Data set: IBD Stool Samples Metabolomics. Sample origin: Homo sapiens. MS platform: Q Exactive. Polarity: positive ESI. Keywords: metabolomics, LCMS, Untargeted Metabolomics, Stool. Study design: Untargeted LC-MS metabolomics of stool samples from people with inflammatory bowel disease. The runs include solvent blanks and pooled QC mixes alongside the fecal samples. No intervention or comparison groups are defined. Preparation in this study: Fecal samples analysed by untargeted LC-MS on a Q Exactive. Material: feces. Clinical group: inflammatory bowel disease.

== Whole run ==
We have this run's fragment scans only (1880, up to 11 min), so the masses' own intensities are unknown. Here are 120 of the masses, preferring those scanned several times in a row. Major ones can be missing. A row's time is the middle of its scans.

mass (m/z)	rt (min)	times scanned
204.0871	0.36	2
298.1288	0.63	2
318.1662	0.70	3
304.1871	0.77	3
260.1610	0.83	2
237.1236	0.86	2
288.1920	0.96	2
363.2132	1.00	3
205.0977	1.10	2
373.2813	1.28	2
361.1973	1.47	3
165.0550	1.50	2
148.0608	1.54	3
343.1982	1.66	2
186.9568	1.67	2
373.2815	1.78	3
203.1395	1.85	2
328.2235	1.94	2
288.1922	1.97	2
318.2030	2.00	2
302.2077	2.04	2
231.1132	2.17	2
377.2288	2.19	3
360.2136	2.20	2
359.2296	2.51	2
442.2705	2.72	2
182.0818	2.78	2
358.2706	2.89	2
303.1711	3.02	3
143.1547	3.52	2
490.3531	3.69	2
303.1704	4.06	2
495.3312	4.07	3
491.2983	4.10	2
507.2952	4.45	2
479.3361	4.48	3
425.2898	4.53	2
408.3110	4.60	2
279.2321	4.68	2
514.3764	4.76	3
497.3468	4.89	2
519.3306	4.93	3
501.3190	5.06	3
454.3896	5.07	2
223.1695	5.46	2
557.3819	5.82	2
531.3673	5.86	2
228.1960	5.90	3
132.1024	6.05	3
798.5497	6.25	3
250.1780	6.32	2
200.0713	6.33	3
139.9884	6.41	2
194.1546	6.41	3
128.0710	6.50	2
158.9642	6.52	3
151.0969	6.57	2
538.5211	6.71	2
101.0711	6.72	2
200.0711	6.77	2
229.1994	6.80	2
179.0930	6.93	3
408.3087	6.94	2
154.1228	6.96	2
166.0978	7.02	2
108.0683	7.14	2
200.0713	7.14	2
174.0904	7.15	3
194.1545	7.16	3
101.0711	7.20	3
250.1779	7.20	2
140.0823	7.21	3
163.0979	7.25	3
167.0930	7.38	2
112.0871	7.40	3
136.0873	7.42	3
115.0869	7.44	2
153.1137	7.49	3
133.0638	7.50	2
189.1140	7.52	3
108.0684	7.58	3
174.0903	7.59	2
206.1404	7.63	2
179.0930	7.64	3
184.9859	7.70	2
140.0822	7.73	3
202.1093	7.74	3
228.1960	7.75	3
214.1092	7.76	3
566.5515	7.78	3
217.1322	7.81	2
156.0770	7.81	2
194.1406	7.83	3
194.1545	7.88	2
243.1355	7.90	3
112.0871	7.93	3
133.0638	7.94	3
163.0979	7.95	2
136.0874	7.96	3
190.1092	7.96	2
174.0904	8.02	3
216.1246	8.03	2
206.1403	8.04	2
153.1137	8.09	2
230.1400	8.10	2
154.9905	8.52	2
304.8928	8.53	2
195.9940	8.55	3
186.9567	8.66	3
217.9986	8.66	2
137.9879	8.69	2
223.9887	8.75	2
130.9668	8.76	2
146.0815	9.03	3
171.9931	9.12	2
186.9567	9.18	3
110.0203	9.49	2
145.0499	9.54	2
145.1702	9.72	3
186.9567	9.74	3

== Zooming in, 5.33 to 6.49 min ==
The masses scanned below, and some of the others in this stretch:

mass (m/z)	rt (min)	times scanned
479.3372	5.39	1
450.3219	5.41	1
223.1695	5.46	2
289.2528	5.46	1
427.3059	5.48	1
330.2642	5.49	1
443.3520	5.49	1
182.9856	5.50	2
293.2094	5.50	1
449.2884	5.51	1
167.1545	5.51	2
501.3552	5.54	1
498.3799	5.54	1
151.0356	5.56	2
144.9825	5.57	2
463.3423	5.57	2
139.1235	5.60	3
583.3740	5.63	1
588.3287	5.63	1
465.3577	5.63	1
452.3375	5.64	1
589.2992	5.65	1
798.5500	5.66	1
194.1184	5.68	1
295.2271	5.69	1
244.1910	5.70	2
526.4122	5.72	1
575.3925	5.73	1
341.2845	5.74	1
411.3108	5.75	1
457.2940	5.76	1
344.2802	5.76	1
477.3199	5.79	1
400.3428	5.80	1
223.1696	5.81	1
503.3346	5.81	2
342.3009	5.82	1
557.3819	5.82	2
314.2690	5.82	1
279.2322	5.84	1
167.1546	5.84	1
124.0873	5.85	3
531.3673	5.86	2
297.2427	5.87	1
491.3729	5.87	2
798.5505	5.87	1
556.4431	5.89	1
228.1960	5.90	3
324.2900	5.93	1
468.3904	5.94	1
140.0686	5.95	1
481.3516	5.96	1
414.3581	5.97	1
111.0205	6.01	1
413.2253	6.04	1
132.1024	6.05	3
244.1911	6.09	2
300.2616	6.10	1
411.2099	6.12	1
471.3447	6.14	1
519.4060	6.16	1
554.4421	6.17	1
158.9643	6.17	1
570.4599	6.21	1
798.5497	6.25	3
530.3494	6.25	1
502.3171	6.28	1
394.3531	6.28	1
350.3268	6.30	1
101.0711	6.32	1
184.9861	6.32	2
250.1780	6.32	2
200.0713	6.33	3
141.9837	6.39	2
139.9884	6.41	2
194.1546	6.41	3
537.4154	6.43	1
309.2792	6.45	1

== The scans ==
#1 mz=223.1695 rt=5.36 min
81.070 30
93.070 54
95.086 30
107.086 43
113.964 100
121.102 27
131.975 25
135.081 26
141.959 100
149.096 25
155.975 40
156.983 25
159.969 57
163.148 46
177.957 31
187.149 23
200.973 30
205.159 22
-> Tentative composition C14H23O2+. Some main peaks are unassigned, so the spectrum may be mixed.

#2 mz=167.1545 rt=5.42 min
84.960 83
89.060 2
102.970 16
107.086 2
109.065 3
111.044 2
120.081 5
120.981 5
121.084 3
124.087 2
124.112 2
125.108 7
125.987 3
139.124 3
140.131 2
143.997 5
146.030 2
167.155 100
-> Tentative composition C10H19N2+. This spectrum alone may not be enough to confirm it.

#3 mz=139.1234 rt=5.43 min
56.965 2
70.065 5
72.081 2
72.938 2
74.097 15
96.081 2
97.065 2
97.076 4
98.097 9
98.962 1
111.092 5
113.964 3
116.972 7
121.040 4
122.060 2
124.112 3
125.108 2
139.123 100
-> Tentative composition C8H15N2+. This spectrum alone may not be enough to confirm it. Estimated probability 0.73.
Fragment ions: 70.065 C4H8N+; 72.081 C4H10N+; 74.097 C4H12N+; 96.081 C6H10N+; 97.076 C5H9N2+; 98.097 C6H12N+; 111.092 C6H11N2+; 125.108 C7H13N2+; 139.123 precursor

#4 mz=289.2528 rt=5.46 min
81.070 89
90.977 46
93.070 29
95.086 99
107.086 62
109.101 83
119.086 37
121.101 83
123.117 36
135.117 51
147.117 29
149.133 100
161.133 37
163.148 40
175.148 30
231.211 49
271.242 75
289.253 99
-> Ion formula C20H33O+; adduct and structure open. Estimated probability 1.00.
Fragment ions: 81.070 C6H9+; 93.070 C7H9+; 95.086 C7H11+; 107.086 C8H11+; 109.101 C8H13+; 119.086 C9H11+; 121.101 C9H13+; 123.117 C9H15+; 135.117 C10H15+; 147.117 C11H15+; 149.133 C11H17+; 161.133 C12H17+; 163.148 C12H19+; 175.148 C13H19+; 231.211 C17H27+; 271.242 C20H31+; 289.253 precursor

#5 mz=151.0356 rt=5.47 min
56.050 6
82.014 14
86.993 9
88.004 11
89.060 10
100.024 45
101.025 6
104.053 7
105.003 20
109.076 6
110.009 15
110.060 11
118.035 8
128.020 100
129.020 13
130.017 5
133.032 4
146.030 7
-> Likely magnesium adduct ion: MgC5H7N2O2+. Estimated probability 0.79.

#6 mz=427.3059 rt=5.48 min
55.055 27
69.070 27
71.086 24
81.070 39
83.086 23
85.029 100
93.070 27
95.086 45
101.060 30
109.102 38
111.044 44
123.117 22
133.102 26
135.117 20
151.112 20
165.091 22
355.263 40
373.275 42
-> Likely formula C24H42O6 ([M+H]+, ion C24H43O6+). Estimated probability 0.82.
Fragment ions: 55.055 C4H7+; 69.070 C5H9+; 71.086 C5H11+; 81.070 C6H9+; 83.086 C6H11+; 85.029 C4H5O2+; 93.070 C7H9+; 95.086 C7H11+; 101.060 C5H9O2+; 109.102 C8H13+; 111.044 C6H7O2+; 123.117 C9H15+; 133.102 C10H13+; 135.117 C10H15+; 151.112 C10H15O+; 165.091 C10H13O2+; 355.263 C24H35O2+; 373.275 C24H37O3+

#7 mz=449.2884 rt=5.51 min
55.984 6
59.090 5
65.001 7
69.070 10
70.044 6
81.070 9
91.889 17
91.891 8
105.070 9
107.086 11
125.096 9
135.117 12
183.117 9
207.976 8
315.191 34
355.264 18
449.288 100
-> Appears at about the same time as scan 6, and the two masses fit one molecule, C24H42O6, as [M+H]+ there and [M+Na]+ here. Going by this scan only: Fragments with one fitting formula: 135.117 C10H15+, 125.096 C8H13O+, 107.086 C8H11+, 105.070 C8H9+, 81.070 C6H9+, 69.070 C5H9+.

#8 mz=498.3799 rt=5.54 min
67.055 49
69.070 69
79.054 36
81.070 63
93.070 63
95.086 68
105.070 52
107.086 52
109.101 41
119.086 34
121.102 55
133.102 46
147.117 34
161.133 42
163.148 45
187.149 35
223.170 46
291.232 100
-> Ion formula C28H52NO6+; adduct and structure open. Estimated probability 0.92.
Fragment ions: 67.055 C5H7+; 69.070 C5H9+; 79.054 C6H7+; 81.070 C6H9+; 93.070 C7H9+; 95.086 C7H11+; 105.070 C8H9+; 107.086 C8H11+; 109.101 C8H13+; 119.086 C9H11+; 121.102 C9H13+; 133.102 C10H13+; 147.117 C11H15+; 161.133 C12H17+; 163.148 C12H19+; 187.149 C14H19+; 223.170 C14H23O2+; 291.232 C19H31O2+

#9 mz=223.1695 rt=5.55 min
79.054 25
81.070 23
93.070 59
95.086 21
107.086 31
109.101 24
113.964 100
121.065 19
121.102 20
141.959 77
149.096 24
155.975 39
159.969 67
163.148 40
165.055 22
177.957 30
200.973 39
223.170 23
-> Likely formula C14H22O2 ([M+H]+, ion C14H23O2+). Some main peaks are unassigned, so the spectrum may be mixed.

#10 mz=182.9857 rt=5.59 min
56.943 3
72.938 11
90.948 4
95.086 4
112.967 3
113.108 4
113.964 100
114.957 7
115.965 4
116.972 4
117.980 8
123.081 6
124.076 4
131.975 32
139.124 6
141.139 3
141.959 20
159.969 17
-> Likely inorganic or metal-containing ion. Estimated probability 0.80.

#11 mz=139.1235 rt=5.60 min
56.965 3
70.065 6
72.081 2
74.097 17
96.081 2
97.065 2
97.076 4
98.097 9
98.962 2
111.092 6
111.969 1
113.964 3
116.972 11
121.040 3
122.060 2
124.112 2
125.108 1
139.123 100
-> Tentative composition C8H15N2+. A better scan would help confirm this. Estimated probability 0.71.
Fragment ions: 70.065 C4H8N+; 72.081 C4H10N+; 74.097 C4H12N+; 96.081 C6H10N+; 97.076 C5H9N2+; 98.097 C6H12N+; 111.092 C6H11N2+; 125.108 C7H13N2+; 139.123 precursor

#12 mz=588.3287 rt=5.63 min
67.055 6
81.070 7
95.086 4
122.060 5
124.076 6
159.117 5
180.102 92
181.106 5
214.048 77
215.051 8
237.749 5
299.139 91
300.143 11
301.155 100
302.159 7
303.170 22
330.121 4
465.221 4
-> Tentative composition C34H47NNaO6+. This ion alone may not settle the call.

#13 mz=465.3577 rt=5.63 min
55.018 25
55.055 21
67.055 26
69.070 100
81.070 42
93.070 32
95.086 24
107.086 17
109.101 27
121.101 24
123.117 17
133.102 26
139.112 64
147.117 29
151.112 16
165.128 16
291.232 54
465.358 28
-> Tentative composition C28H49O5+. Estimated probability 0.70.
Fragment ions: 55.018 C3H3O+; 55.055 C4H7+; 67.055 C5H7+; 69.070 C5H9+; 81.070 C6H9+; 93.070 C7H9+; 95.086 C7H11+; 107.086 C8H11+; 109.101 C8H13+; 121.101 C9H13+; 123.117 C9H15+; 133.102 C10H13+; 139.112 C9H15O+; 147.117 C11H15+; 151.112 C10H15O+; 165.128 C11H17O+; 291.232 C19H31O2+; 465.358 precursor

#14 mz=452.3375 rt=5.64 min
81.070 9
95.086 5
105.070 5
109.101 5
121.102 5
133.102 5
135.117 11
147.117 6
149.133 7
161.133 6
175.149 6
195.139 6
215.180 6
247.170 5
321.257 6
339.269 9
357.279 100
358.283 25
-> Ion formula C26H46NO5+; adduct and structure open. Estimated probability 0.98. Likely class: Steroids and steroid derivatives.
Fragment ions: 81.070 C6H9+; 95.086 C7H11+; 105.070 C8H9+; 109.101 C8H13+; 121.102 C9H13+; 133.102 C10H13+; 135.117 C10H15+; 147.117 C11H15+; 149.133 C11H17+; 161.133 C12H17+; 175.149 C13H19+; 195.139 C12H19O2+; 215.180 C16H23+; 247.170 C16H23O2+; 321.257 C24H33+; 339.269 C24H35O+; 357.279 C24H37O2+

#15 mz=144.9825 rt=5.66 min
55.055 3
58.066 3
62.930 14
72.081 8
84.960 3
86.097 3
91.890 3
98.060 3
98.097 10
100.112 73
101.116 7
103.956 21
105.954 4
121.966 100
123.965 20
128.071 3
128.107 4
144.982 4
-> Likely inorganic or metal-containing ion. A better scan would help confirm this. Estimated probability 0.78.

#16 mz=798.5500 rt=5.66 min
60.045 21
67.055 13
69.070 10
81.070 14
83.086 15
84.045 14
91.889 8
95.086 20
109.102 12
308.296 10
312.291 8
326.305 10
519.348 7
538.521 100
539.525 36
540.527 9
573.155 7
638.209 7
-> Likely formula C40H80NO12P ([M+H]+, ion C40H81NO12P+). Estimated probability 0.91. Likely class: Sphingolipids.
Fragment ions: 60.045 C2H6NO+; 67.055 C5H7+; 69.070 C5H9+; 81.070 C6H9+; 83.086 C6H11+; 84.045 C4H6NO+; 95.086 C7H11+; 109.102 C8H13+; 308.296 C20H38NO+; 312.291 C19H38NO2+; 326.305 C20H40NO2+; 538.521 C34H68NO3+

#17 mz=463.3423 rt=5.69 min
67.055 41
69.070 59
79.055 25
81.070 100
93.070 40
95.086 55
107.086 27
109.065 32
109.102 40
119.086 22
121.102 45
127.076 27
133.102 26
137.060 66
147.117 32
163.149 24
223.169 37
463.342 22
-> Ion formula C28H47O5+; adduct and structure open. Estimated probability 0.95.
Fragment ions: 67.055 C5H7+; 69.070 C5H9+; 79.055 C6H7+; 81.070 C6H9+; 93.070 C7H9+; 95.086 C7H11+; 107.086 C8H11+; 109.065 C7H9O+; 109.102 C8H13+; 119.086 C9H11+; 121.102 C9H13+; 127.076 C7H11O2+; 133.102 C10H13+; 137.060 C8H9O2+; 147.117 C11H15+; 163.149 C12H19+; 223.169 C14H23O2+; 463.342 precursor

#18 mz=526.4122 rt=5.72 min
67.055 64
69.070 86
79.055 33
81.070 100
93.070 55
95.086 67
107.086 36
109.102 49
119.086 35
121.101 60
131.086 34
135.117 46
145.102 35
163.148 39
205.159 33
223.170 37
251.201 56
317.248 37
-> Tentative composition C30H56NO6+. Estimated probability 0.59.
Fragment ions: 67.055 C5H7+; 69.070 C5H9+; 79.055 C6H7+; 81.070 C6H9+; 93.070 C7H9+; 95.086 C7H11+; 107.086 C8H11+; 109.102 C8H13+; 119.086 C9H11+; 121.101 C9H13+; 131.086 C10H11+; 135.117 C10H15+; 145.102 C11H13+; 163.148 C12H19+; 205.159 C14H21O+; 223.170 C14H23O2+; 251.201 C16H27O2+

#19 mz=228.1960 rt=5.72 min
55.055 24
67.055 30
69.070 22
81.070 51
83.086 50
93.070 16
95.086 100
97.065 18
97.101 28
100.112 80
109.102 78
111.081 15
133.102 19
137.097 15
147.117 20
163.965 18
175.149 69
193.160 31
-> Ion formula C13H26NO2+; adduct and structure open. Estimated probability 1.00.
Fragment ions: 55.055 C4H7+; 67.055 C5H7+; 69.070 C5H9+; 81.070 C6H9+; 83.086 C6H11+; 93.070 C7H9+; 95.086 C7H11+; 97.065 C6H9O+; 97.101 C7H13+; 100.112 C6H14N+; 109.102 C8H13+; 111.081 C7H11O+; 133.102 C10H13+; 147.117 C11H15+; 175.149 C13H19+; 193.160 C13H21O+

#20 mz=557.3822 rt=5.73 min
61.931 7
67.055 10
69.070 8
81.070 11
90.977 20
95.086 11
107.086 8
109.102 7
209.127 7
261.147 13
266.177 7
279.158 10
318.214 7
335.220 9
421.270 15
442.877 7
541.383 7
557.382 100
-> Fragments with one fitting formula: 109.102 C8H13+, 107.086 C8H11+, 95.086 C7H11+, 81.070 C6H9+, 69.070 C5H9+, 67.055 C5H7+.

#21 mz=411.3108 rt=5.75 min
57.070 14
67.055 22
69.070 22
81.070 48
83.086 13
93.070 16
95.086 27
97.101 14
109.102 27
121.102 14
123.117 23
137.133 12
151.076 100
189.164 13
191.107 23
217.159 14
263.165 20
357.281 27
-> Tentative composition C24H43O5+. Estimated probability 0.89.
Fragment ions: 57.070 C4H9+; 67.055 C5H7+; 69.070 C5H9+; 81.070 C6H9+; 83.086 C6H11+; 93.070 C7H9+; 95.086 C7H11+; 97.101 C7H13+; 109.102 C8H13+; 121.102 C9H13+; 123.117 C9H15+; 137.133 C10H17+; 151.076 C9H11O2+; 189.164 C14H21+; 191.107 C12H15O2+; 217.159 C15H21O+; 357.281 C24H37O2+

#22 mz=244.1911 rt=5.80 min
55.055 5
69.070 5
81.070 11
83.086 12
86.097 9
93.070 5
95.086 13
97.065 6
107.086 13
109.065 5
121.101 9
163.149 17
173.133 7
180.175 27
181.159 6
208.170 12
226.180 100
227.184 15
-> Likely formula C13H25NO3 ([M+H]+, ion C13H26NO3+). Estimated probability 0.96. Likely class: Fatty Acyls.
Chance of each structure for C13H25NO3 [M+H]+: 21% 13-amino-13-oxotridecanoic acid, NC(=O)CCCCCCCCCCCC(=O)O (in silico); 79% not listed
Fragment ions: 55.055 C4H7+; 69.070 C5H9+; 81.070 C6H9+; 83.086 C6H11+; 86.097 C5H12N+; 93.070 C7H9+; 95.086 C7H11+; 97.065 C6H9O+; 107.086 C8H11+; 109.065 C7H9O+; 121.101 C9H13+; 163.149 C12H19+; 173.133 C13H17+; 180.175 C12H22N+; 181.159 C12H21O+; 208.170 C13H22NO+; 226.180 C13H24NO2+

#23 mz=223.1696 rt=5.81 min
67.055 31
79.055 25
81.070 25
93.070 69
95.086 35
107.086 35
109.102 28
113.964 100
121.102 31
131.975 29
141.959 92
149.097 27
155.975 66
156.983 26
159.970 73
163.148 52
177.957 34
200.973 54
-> Tentative composition C14H23O2+. Some main peaks are unassigned, so the spectrum may be mixed.

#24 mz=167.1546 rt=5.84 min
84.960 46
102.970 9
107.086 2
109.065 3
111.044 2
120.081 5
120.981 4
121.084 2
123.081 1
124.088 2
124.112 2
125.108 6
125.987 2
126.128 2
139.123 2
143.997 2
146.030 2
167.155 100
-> Tentative composition C10H19N2+. This spectrum alone may not be enough to confirm it.

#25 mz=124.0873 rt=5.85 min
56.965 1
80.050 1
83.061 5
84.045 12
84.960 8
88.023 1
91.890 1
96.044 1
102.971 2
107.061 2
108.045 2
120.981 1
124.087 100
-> Tentative composition C6H10N3+. This spectrum alone may not be enough to confirm it.

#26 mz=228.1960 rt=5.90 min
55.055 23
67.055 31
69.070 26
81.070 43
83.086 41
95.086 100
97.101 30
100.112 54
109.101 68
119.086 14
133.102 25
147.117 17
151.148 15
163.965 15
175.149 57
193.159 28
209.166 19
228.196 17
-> Ion formula C13H26NO2+; adduct and structure open. Estimated probability 1.00.
Fragment ions: 55.055 C4H7+; 67.055 C5H7+; 69.070 C5H9+; 81.070 C6H9+; 83.086 C6H11+; 95.086 C7H11+; 97.101 C7H13+; 100.112 C6H14N+; 109.101 C8H13+; 119.086 C9H11+; 133.102 C10H13+; 147.117 C11H15+; 151.148 C11H19+; 175.149 C13H19+; 193.159 C13H21O+; 228.196 precursor

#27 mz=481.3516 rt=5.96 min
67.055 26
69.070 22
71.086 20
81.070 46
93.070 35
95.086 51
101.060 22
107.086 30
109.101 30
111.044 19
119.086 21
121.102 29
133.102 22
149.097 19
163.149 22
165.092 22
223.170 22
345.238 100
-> Tentative composition C28H49O6+. This ion alone may not settle the call. Estimated probability 0.54.
Fragment ions: 67.055 C5H7+; 69.070 C5H9+; 71.086 C5H11+; 81.070 C6H9+; 93.070 C7H9+; 95.086 C7H11+; 101.060 C5H9O2+; 107.086 C8H11+; 109.101 C8H13+; 111.044 C6H7O2+; 119.086 C9H11+; 121.102 C9H13+; 133.102 C10H13+; 149.097 C10H13O+; 163.149 C12H19+; 165.092 C10H13O2+; 223.170 C14H23O2+

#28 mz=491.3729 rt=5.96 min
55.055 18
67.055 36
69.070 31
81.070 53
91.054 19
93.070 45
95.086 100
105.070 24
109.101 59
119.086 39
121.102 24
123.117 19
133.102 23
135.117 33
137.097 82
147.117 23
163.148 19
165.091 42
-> Ion formula C30H51O5+; adduct and structure open. Estimated probability 1.00.
Fragment ions: 55.055 C4H7+; 67.055 C5H7+; 69.070 C5H9+; 81.070 C6H9+; 91.054 C7H7+; 93.070 C7H9+; 95.086 C7H11+; 105.070 C8H9+; 109.101 C8H13+; 119.086 C9H11+; 121.102 C9H13+; 123.117 C9H15+; 133.102 C10H13+; 135.117 C10H15+; 137.097 C9H13O+; 147.117 C11H15+; 163.148 C12H19+; 165.091 C10H13O2+

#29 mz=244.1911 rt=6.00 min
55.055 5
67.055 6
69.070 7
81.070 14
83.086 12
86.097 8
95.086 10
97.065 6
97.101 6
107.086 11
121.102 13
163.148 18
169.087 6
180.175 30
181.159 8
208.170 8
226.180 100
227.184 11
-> Likely formula C13H25NO3 ([M+H]+, ion C13H26NO3+). Estimated probability 0.96. Likely class: Fatty Acyls.
Chance of each structure for C13H25NO3 [M+H]+: 21% 13-amino-13-oxotridecanoic acid, NC(=O)CCCCCCCCCCCC(=O)O (in silico); 79% not listed
Fragment ions: 55.055 C4H7+; 67.055 C5H7+; 69.070 C5H9+; 81.070 C6H9+; 83.086 C6H11+; 86.097 C5H12N+; 95.086 C7H11+; 97.065 C6H9O+; 97.101 C7H13+; 107.086 C8H11+; 121.102 C9H13+; 163.148 C12H19+; 180.175 C12H22N+; 181.159 C12H21O+; 208.170 C13H22NO+; 226.180 C13H24NO2+

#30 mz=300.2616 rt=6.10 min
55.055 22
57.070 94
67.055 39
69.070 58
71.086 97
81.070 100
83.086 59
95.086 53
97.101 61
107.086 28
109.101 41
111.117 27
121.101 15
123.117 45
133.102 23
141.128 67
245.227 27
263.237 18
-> Likely formula C18H34O3 ([M+H]+, ion C18H35O3+). Estimated probability 0.77. Likely class: Fatty Acyls. The selected precursor is its M+1 isotope peak.

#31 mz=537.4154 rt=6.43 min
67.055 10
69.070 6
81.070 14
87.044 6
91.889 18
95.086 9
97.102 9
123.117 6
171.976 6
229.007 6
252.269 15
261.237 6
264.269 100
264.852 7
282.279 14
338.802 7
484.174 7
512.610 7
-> Fragments with one fitting formula: 123.117 C9H15+, 97.102 C7H13+, 95.086 C7H11+, 87.044 C4H7O2+, 81.070 C6H9+, 69.070 C5H9+, 67.055 C5H7+.

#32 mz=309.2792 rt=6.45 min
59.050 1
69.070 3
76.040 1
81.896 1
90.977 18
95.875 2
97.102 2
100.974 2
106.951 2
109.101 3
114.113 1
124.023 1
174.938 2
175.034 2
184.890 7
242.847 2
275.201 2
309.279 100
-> Likely formula C20H36O2 ([M+H]+, ion C20H37O2+).

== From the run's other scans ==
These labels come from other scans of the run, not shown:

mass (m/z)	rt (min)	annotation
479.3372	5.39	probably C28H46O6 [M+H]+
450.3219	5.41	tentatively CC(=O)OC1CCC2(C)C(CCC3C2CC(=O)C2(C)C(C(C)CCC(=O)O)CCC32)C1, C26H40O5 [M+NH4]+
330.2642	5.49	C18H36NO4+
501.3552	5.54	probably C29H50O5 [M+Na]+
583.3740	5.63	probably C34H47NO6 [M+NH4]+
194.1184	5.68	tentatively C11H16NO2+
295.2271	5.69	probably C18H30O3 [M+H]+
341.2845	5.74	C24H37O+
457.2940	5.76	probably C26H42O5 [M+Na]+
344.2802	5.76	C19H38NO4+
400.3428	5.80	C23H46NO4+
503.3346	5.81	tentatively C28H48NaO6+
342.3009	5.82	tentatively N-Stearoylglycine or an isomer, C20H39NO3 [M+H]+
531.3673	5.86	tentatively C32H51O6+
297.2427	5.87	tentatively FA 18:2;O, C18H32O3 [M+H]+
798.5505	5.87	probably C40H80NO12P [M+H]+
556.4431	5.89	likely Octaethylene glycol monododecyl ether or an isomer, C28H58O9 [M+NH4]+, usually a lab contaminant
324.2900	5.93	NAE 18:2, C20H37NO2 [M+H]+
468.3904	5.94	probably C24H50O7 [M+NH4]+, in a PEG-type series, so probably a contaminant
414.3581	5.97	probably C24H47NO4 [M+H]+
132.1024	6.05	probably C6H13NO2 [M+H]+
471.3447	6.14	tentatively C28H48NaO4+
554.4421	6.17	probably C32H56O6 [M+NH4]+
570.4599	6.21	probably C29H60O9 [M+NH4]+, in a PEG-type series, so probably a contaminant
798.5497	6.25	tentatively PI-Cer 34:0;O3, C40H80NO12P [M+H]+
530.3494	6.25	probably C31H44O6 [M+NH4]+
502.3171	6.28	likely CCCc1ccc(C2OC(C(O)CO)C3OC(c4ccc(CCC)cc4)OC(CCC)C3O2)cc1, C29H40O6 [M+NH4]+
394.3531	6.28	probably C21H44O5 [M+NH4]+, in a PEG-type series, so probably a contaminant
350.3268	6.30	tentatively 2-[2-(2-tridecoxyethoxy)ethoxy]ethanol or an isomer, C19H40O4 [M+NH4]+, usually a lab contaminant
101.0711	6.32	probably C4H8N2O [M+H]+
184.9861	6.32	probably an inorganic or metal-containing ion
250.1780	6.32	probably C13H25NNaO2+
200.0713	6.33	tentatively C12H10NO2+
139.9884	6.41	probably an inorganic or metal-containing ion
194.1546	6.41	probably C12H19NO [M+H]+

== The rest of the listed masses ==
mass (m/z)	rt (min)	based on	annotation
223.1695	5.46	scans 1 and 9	probably C14H22O2 [M+H]+ (the spectrum may be mixed)
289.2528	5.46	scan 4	C20H33O+
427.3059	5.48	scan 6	probably C24H42O6 [M+H]+
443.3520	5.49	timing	probably [M+H-2H2O]+ of the molecule that gives 501.3552 (C29H50O5)
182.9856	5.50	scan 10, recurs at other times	probably an inorganic or metal-containing ion (perhaps background, or a peak's tail)
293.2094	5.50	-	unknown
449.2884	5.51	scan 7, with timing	probably [M+Na]+ of the molecule that gives 427.3059 (C24H42O6)
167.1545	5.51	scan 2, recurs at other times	tentatively C10H19N2+ (perhaps background, or a peak's tail)
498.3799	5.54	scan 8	C28H52NO6+
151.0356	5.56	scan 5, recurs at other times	probably a magnesium adduct ion (perhaps background, or a peak's tail)
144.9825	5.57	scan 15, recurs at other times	probably an inorganic or metal-containing ion (perhaps background, or a peak's tail)
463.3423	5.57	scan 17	C28H47O5+
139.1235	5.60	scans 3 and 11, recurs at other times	tentatively C8H15N2+ (perhaps background, or a peak's tail)
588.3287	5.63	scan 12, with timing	probably [M+Na]+ of the molecule that gives 583.3740 (C34H47NO6)
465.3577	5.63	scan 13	tentatively C28H49O5+
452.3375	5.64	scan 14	C26H46NO5+
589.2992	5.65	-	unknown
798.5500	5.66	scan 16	probably C40H80NO12P [M+H]+
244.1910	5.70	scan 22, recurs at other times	probably C13H25NO3 [M+H]+ (perhaps background, or a peak's tail)
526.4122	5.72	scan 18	tentatively C30H56NO6+
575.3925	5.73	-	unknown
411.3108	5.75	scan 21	tentatively C24H43O5+
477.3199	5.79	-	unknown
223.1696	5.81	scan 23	tentatively C14H23O2+ (the spectrum may be mixed)
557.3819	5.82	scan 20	unknown
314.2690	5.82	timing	probably [M+NH4]+ of the molecule that gives 297.2427 (tentatively FA 18:2;O)
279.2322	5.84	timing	probably [M+H-H2O]+ of the molecule that gives 297.2427 (tentatively FA 18:2;O)
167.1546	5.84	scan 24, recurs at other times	tentatively C10H19N2+ (perhaps background, or a peak's tail)
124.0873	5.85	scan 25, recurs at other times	tentatively C6H10N3+ (perhaps background, or a peak's tail)
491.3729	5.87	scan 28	C30H51O5+
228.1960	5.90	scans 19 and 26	C13H26NO2+
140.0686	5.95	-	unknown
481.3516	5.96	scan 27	tentatively C28H49O6+
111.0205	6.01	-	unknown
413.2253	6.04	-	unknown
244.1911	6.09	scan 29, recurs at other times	probably C13H25NO3 [M+H]+ (perhaps background, or a peak's tail)
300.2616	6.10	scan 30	perhaps an isotope peak of C18H35O3+
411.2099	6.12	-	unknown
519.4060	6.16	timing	probably [M+H-H2O]+ of the molecule that gives 554.4421 (C32H56O6)
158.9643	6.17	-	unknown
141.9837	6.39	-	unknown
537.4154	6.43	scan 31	unknown
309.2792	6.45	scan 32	probably C20H36O2 [M+H]+

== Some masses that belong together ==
- At 5.48 min, 2 masses probably come from one molecule, C24H42O6: 427.3059 [M+H]+ and 449.2884 [M+Na]+.
- At 5.54 min, 2 masses probably come from one molecule, C29H50O5: 501.3552 [M+Na]+ and 443.3520 [M+H-2H2O]+.
- At 5.63 min, 2 masses probably come from one molecule, C34H47NO6: 583.3740 [M+NH4]+ and 588.3287 [M+Na]+.
- At 5.87 min, 3 masses probably come from one molecule, tentatively FA 18:2;O (C18H32O3): 297.2427 [M+H]+, 314.2690 [M+NH4]+ and 279.2322 [M+H-H2O]+.
- At 6.17 min, 2 masses probably come from one molecule, C32H56O6: 554.4421 [M+NH4]+ and 519.4060 [M+H-H2O]+.